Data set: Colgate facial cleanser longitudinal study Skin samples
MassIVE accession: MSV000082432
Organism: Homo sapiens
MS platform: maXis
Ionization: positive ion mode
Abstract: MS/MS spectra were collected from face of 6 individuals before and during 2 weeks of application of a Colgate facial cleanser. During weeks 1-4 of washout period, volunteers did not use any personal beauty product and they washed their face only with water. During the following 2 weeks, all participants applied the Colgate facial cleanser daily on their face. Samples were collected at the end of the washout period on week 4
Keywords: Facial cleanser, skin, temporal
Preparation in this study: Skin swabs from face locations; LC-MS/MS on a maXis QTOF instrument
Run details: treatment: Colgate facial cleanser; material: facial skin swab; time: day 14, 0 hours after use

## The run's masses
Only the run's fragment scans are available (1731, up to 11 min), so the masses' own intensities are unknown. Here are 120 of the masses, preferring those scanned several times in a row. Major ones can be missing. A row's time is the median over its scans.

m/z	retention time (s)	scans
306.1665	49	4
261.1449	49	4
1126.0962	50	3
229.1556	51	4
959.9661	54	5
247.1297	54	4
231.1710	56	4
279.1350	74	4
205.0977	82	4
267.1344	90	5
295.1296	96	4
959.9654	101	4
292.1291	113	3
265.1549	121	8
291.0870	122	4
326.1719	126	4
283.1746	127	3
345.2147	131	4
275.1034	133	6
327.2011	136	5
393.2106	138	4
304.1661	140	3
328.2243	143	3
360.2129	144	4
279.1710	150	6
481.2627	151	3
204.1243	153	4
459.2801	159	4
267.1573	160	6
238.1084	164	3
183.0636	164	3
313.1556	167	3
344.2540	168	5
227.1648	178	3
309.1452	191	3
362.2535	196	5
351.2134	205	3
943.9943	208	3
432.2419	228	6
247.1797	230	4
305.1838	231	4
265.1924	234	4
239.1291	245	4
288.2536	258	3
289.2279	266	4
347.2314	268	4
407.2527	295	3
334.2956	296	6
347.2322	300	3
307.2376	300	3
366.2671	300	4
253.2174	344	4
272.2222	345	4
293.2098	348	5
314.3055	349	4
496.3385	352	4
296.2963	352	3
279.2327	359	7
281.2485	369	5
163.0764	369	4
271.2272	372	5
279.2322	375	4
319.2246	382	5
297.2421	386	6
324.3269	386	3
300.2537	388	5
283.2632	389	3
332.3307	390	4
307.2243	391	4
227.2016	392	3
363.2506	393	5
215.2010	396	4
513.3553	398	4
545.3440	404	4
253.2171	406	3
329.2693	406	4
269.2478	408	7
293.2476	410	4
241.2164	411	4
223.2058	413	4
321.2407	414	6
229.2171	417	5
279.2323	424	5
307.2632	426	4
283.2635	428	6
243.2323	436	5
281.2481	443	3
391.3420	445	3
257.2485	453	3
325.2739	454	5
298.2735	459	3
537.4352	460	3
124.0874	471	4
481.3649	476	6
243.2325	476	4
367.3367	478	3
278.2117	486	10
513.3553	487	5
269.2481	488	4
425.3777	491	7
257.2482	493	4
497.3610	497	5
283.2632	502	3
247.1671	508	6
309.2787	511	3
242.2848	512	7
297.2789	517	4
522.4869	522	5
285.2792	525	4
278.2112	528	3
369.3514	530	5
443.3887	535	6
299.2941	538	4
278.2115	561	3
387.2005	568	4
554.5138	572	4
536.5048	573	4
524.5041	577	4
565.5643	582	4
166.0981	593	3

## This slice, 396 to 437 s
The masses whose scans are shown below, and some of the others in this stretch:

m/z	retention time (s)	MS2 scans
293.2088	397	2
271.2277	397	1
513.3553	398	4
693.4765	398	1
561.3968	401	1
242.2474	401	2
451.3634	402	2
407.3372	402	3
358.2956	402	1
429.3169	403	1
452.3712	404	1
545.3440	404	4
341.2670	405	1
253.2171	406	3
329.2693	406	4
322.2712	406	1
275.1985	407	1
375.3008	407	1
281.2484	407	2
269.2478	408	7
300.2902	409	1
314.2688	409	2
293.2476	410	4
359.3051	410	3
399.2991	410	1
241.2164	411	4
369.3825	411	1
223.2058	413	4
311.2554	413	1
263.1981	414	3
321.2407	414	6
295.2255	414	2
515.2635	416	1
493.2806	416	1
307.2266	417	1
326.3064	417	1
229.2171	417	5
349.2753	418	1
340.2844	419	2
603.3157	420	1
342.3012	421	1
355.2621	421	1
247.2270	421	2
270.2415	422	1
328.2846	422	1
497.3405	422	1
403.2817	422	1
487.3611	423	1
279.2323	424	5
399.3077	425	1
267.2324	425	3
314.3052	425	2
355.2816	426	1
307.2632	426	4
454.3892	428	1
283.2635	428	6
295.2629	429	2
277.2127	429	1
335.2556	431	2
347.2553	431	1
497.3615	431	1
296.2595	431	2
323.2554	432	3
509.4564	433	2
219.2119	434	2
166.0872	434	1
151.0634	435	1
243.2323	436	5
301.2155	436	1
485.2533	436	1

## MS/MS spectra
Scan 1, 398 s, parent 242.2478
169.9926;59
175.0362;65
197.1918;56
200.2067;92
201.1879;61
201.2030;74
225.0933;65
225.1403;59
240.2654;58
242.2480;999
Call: Ion formula probably C15H32NO+. A better scan would help confirm this.

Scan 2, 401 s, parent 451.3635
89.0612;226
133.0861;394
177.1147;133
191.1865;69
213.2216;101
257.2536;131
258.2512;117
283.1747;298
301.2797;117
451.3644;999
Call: Ion C24H51O7+, likely [M+H]+ of C24H50O7; structure open.

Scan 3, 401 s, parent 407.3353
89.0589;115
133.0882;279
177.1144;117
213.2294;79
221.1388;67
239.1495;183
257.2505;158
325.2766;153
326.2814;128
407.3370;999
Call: Ion formula probably C22H47O6+.

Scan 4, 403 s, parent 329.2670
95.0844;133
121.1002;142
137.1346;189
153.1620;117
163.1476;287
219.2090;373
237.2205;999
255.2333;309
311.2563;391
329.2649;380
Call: Ion C19H37O4+, likely [M+H]+ of C19H36O4; structure open.
Peak assignments:
95.0844 C7H11+
121.1002 C9H13+
163.1476 C12H19+
219.2090 C16H27+
237.2205 C16H29O+ (C3H8O3 lost)
255.2333 C16H31O2+ (C3H6O2 lost)
311.2563 C19H35O3+ (H2O lost)
329.2649 C19H37O4+ precursor

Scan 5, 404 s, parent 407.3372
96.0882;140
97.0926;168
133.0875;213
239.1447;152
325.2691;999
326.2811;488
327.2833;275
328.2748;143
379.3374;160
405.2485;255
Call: Ion formula C22H47O6+; adduct and structure open. A better scan would help confirm this. Some main peaks are unassigned, so the spectrum may be mixed.

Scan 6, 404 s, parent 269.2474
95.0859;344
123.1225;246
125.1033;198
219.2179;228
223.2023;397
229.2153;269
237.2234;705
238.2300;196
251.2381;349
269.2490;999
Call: Ion C17H33O2+, likely [M+H]+ of C17H32O2; structure open.

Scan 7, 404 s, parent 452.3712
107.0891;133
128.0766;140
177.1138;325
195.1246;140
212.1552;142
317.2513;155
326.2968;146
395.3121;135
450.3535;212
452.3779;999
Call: No confident match or formula.

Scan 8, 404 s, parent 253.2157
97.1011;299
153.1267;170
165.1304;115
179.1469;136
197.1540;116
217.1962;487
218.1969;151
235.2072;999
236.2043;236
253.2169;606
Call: Ion formula C16H29O2+; adduct and structure open. Possibly formed in the source.
Peak assignments:
97.1011 C7H13+ (C9H16O2 lost)
153.1267 C10H17O+ (C6H12O lost)
197.1540 C12H21O2+ (C4H8 lost)
217.1962 C16H25+ (2 H2O lost)
235.2072 C16H27O+ (H2O lost)
253.2169 C16H29O2+ precursor

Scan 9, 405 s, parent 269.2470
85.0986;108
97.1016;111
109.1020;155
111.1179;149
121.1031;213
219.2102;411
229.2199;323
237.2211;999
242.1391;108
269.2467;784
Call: Ion C17H33O2+, likely [M+H]+ of C17H32O2; structure open.
Peak assignments:
97.1016 C7H13+ (C10H20O2 lost)
109.1020 C8H13+ (C9H20O2 lost)
111.1179 C8H15+ (C9H18O2 lost)
219.2102 C16H27+
237.2211 C16H29O+ (CH4O lost)
269.2467 C17H33O2+ precursor

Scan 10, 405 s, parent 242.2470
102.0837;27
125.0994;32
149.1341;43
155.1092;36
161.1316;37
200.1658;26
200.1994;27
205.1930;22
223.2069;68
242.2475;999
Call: Ion formula probably C15H32NO+. A better scan would help confirm this.

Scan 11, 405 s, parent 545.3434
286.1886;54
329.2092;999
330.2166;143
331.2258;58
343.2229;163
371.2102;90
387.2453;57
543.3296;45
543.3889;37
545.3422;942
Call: Ranked ion formulas (unconfirmed): C28H53N2O4S2+ 0.10.

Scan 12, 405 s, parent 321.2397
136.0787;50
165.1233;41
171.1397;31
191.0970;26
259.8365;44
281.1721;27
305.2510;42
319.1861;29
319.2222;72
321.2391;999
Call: Ion formula probably C20H33O3+. A better scan would help confirm this.

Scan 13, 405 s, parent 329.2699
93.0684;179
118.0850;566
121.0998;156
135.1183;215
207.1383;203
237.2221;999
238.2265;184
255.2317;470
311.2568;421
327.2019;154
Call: Tentatively the lipid MG 16:1 (C19H36O4, [M+H]+).
Peak assignments:
93.0684 C7H9+
121.0998 C9H13+
237.2221 C16H29O+ (C3H8O3 lost)
255.2317 C16H31O2+ (C3H6O2 lost)
311.2568 C19H35O3+ (H2O lost)

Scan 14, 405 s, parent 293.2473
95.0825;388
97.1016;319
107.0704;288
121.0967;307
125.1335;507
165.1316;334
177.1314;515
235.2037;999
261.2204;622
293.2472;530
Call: Ion formula C19H33O2+; adduct and structure open.

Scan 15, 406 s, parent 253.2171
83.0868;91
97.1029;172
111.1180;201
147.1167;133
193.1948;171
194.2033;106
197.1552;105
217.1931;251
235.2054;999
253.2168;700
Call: Ion formula C16H29O2+; adduct and structure open. Possibly formed in the source.
Peak assignments:
111.1180 C8H15+ (C8H14O2 lost)
193.1948 C14H25+ (C2H4O2 lost)
217.1931 C16H25+ (2 H2O lost)
235.2054 C16H27O+ (H2O lost)
253.2168 C16H29O2+ precursor

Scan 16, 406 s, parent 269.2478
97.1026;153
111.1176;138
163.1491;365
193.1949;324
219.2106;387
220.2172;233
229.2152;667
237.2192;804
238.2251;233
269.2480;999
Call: Ion formula C17H33O2+; adduct and structure open.
Peak assignments:
111.1176 C8H15+ (C9H18O2 lost)
193.1949 C14H25+ (C3H8O2 lost)
219.2106 C16H27+
229.2152 C14H29O2+ (C3H4 lost)
237.2192 C16H29O+ (CH4O lost)
269.2480 C17H33O2+ precursor

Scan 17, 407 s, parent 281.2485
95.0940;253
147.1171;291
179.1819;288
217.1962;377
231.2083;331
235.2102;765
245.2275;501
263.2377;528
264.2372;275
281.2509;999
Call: Precursor loses H2O to 263.2377, 2 H2O to 245.2275.

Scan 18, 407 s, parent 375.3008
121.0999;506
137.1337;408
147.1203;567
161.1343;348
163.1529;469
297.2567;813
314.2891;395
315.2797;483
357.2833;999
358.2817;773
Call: Precursor loses C2H4O2 to 315.2797.

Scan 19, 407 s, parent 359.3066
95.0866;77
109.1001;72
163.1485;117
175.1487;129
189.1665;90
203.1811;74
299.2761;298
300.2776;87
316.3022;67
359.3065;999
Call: Ion C23H39N2O+, likely [M+H]+ of C23H38N2O; structure open.

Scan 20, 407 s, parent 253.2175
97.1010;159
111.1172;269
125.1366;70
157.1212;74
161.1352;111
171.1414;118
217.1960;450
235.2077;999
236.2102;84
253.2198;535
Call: Precursor loses H2O to 235.2077, 2 H2O to 217.1960. Small ions: 111.1172 C8H15+, 97.1010 C7H13+.

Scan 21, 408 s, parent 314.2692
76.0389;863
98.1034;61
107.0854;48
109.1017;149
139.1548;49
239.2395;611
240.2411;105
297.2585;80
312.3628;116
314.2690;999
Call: [M+H]+ of C18H35NO3; a weak lead is N-palmitoylglycine, CCCCCCCCCCCCCCCC(=O)NCC(=O)O or something close to it. A better scan would help confirm this.
Peak assignments:
76.0389 C2H6NO2+
107.0854 C8H11+
109.1017 C8H13+
314.2690 C18H36NO3+ precursor

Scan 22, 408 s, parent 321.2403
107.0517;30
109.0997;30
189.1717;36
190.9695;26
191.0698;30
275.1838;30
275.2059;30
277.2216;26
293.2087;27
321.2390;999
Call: Ion formula C20H33O3+; adduct and structure open. A better scan would help confirm this.

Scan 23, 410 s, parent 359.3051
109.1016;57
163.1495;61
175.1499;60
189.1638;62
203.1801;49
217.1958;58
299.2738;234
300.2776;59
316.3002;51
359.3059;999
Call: Ion formula C23H39N2O+; adduct and structure open.
Peak assignments:
109.1016 C8H13+
189.1638 C14H21+ (C9H18N2O lost)
203.1801 C15H23+ (C8H16N2O lost)
217.1958 C16H25+ (C7H14N2O lost)
299.2738 C22H35+ (CH4N2O lost)
316.3002 C22H38N+ (HNCO lost)
359.3059 C23H39N2O+ precursor

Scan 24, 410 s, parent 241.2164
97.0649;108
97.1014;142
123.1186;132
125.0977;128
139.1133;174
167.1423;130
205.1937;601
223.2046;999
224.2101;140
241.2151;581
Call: Ion C15H29O2+, likely [M+H]+ of C15H28O2; structure open.
Peak assignments:
97.0649 C6H9O+ (C9H20O lost)
97.1014 C7H13+ (C8H16O2 lost)
167.1423 C11H19O+ (C4H10O lost)
205.1937 C15H25+ (2 H2O lost)
223.2046 C15H27O+ (H2O lost)
241.2151 C15H29O2+ precursor

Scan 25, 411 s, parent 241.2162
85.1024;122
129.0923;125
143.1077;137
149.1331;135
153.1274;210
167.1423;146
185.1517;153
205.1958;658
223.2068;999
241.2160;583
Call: Ion C15H29O2+, likely [M+H]+ of C15H28O2; structure open.
Peak assignments:
143.1077 C8H15O2+ (C7H14 lost)
153.1274 C10H17O+ (C5H12O lost)
167.1423 C11H19O+ (C4H10O lost)
205.1958 C15H25+ (2 H2O lost)
223.2068 C15H27O+ (H2O lost)
241.2160 C15H29O2+ precursor

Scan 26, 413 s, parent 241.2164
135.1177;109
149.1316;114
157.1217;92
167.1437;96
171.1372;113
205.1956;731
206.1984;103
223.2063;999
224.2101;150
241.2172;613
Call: Ion C15H29O2+, likely [M+H]+ of C15H28O2; structure open.
Peak assignments:
157.1217 C9H17O2+ (C6H12 lost)
167.1437 C11H19O+ (C4H10O lost)
171.1372 C10H19O2+ (C5H10 lost)
205.1956 C15H25+ (2 H2O lost)
223.2063 C15H27O+ (H2O lost)
241.2172 C15H29O2+ precursor

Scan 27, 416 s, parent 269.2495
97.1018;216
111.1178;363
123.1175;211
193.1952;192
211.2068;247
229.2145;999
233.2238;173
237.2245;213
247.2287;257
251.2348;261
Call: Ion formula C17H33O2+; adduct and structure open.
Peak assignments:
97.1018 C7H13+ (C10H20O2 lost)
111.1178 C8H15+ (C9H18O2 lost)
123.1175 C9H15+ (C8H18O2 lost)
193.1952 C14H25+ (C3H8O2 lost)
211.2068 C14H27O+ (C3H6O lost)
229.2145 C14H29O2+ (C3H4 lost)
251.2348 C17H31O+ (H2O lost)

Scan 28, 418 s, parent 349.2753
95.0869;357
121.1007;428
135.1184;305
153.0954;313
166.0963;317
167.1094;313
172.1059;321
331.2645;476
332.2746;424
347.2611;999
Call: Precursor loses H2O to 331.2645. Small ions: 121.1007 C9H13+.

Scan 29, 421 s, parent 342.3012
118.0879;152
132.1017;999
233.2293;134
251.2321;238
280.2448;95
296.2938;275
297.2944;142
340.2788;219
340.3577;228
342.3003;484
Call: Ion C20H40NO3+, likely [M+H]+ of C20H39NO3; structure open.
Peak assignments:
132.1017 C6H14NO2+
296.2938 C19H38NO+ (CH2O2 lost)
342.3003 C20H40NO3+ precursor

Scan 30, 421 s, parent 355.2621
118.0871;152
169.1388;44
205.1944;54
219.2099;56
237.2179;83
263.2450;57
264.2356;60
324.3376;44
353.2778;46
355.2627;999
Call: Ion formula probably C24H35O2+. The call may need more than this one scan.

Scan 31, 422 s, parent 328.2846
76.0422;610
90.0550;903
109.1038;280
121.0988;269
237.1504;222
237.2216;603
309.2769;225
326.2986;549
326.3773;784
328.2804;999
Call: Precursor loses C3H9NO2 to 237.2216. Small ions: 90.0550 C3H8NO2+.

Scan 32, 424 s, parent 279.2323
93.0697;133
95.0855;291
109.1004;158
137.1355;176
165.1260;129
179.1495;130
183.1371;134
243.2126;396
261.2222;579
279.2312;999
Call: Ion formula C18H31O2+; adduct and structure open.
Peak assignments:
93.0697 C7H9+ (C11H22O2 lost)
95.0855 C7H11+ (C11H20O2 lost)
109.1004 C8H13+ (C10H18O2 lost)
165.1260 C11H17O+ (C7H14O lost)
183.1371 C11H19O2+ (C7H12 lost)
261.2222 C18H29O+ (H2O lost)
279.2312 C18H31O2+ precursor

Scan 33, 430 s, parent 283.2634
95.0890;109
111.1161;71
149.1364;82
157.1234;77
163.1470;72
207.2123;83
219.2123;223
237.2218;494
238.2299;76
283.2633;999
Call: Ion formula C18H35O2+; adduct and structure open. A better scan would help confirm this.

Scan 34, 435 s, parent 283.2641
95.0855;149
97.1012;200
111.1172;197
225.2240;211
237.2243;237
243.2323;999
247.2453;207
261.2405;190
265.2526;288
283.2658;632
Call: Tentatively the lipid FA 16:1 ethyl ester (C18H34O2, [M+H]+). A better scan would help confirm this.
Peak assignments:
95.0855 C7H11+ (C11H24O2 lost)
97.1012 C7H13+ (C11H22O2 lost)
111.1172 C8H15+ (C10H20O2 lost)
243.2323 C15H31O2+ (C3H4 lost)
265.2526 C18H33O+ (H2O lost)
283.2658 C18H35O2+ precursor

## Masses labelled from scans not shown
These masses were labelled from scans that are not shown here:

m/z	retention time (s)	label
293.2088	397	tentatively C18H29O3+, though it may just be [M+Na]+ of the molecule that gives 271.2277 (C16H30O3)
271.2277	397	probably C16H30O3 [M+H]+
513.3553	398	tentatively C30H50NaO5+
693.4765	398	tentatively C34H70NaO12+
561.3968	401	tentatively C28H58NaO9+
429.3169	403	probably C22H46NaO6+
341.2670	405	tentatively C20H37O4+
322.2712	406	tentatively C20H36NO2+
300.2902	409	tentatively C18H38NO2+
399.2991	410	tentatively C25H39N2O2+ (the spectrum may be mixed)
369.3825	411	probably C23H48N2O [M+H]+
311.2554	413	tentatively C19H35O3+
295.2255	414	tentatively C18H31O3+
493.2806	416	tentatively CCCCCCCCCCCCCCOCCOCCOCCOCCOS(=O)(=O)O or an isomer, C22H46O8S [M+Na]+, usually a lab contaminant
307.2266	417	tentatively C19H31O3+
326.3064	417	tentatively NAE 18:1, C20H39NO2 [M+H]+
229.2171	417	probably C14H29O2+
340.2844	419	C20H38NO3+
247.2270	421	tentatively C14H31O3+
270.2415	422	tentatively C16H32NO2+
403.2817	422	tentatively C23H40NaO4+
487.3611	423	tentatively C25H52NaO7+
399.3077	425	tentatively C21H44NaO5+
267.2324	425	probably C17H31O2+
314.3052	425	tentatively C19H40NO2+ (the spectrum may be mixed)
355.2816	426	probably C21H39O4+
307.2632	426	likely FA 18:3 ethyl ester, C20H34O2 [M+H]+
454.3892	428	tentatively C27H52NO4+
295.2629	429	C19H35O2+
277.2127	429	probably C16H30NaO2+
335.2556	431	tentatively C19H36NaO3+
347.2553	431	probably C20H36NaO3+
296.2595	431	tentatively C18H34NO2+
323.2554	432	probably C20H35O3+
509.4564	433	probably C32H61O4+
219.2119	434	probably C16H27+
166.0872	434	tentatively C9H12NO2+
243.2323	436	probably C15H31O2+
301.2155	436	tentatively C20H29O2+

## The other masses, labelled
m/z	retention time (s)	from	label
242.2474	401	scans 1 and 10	tentatively C15H32NO+
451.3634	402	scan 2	probably C24H50O7 [M+H]+
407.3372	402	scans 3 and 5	tentatively C22H47O6+
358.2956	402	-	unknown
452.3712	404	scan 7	unknown
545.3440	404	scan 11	unknown
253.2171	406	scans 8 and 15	C16H29O2+
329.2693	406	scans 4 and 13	tentatively MG 16:1, C19H36O4 [M+H]+
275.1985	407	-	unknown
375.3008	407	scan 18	unknown
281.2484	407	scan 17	unknown
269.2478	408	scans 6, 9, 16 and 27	probably C17H32O2 [M+H]+
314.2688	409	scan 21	tentatively N-palmitoylglycine or an isomer, C18H35NO3 [M+H]+
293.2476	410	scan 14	probably C19H33O2+
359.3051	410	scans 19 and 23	probably C23H38N2O [M+H]+
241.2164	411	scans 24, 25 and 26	probably C15H28O2 [M+H]+
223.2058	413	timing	probably [M+H-H2O]+ of the molecule that gives 241.2164 (C15H28O2)
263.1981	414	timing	probably [M+Na]+ of the molecule that gives 241.2164 (C15H28O2)
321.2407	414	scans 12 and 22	tentatively C20H33O3+
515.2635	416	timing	probably [M+2Na-H]+ of the molecule that gives 493.2806 (tentatively CCCCCCCCCCCCCCOCCOCCOCCOCCOS(=O)(=O)O or an isomer), usually a lab contaminant
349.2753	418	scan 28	unknown
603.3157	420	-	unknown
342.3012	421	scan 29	probably C20H39NO3 [M+H]+
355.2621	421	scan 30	tentatively C24H35O2+
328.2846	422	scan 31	unknown
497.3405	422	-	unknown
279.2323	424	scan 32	C18H31O2+
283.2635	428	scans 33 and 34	tentatively FA 16:1 ethyl ester, C18H34O2 [M+H]+
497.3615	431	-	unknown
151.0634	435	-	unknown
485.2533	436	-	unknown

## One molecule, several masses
- At 411 s, 3 masses probably come from one molecule, C15H28O2: 241.2164 [M+H]+, 263.1981 [M+Na]+ and 223.2058 [M+H-H2O]+.
- At 416 s, 2 masses probably come from one molecule, tentatively CCCCCCCCCCCCCCOCCOCCOCCOCCOS(=O)(=O)O or an isomer (C22H46O8S), usually a lab contaminant: 493.2806 [M+Na]+ and 515.2635 [M+2Na-H]+.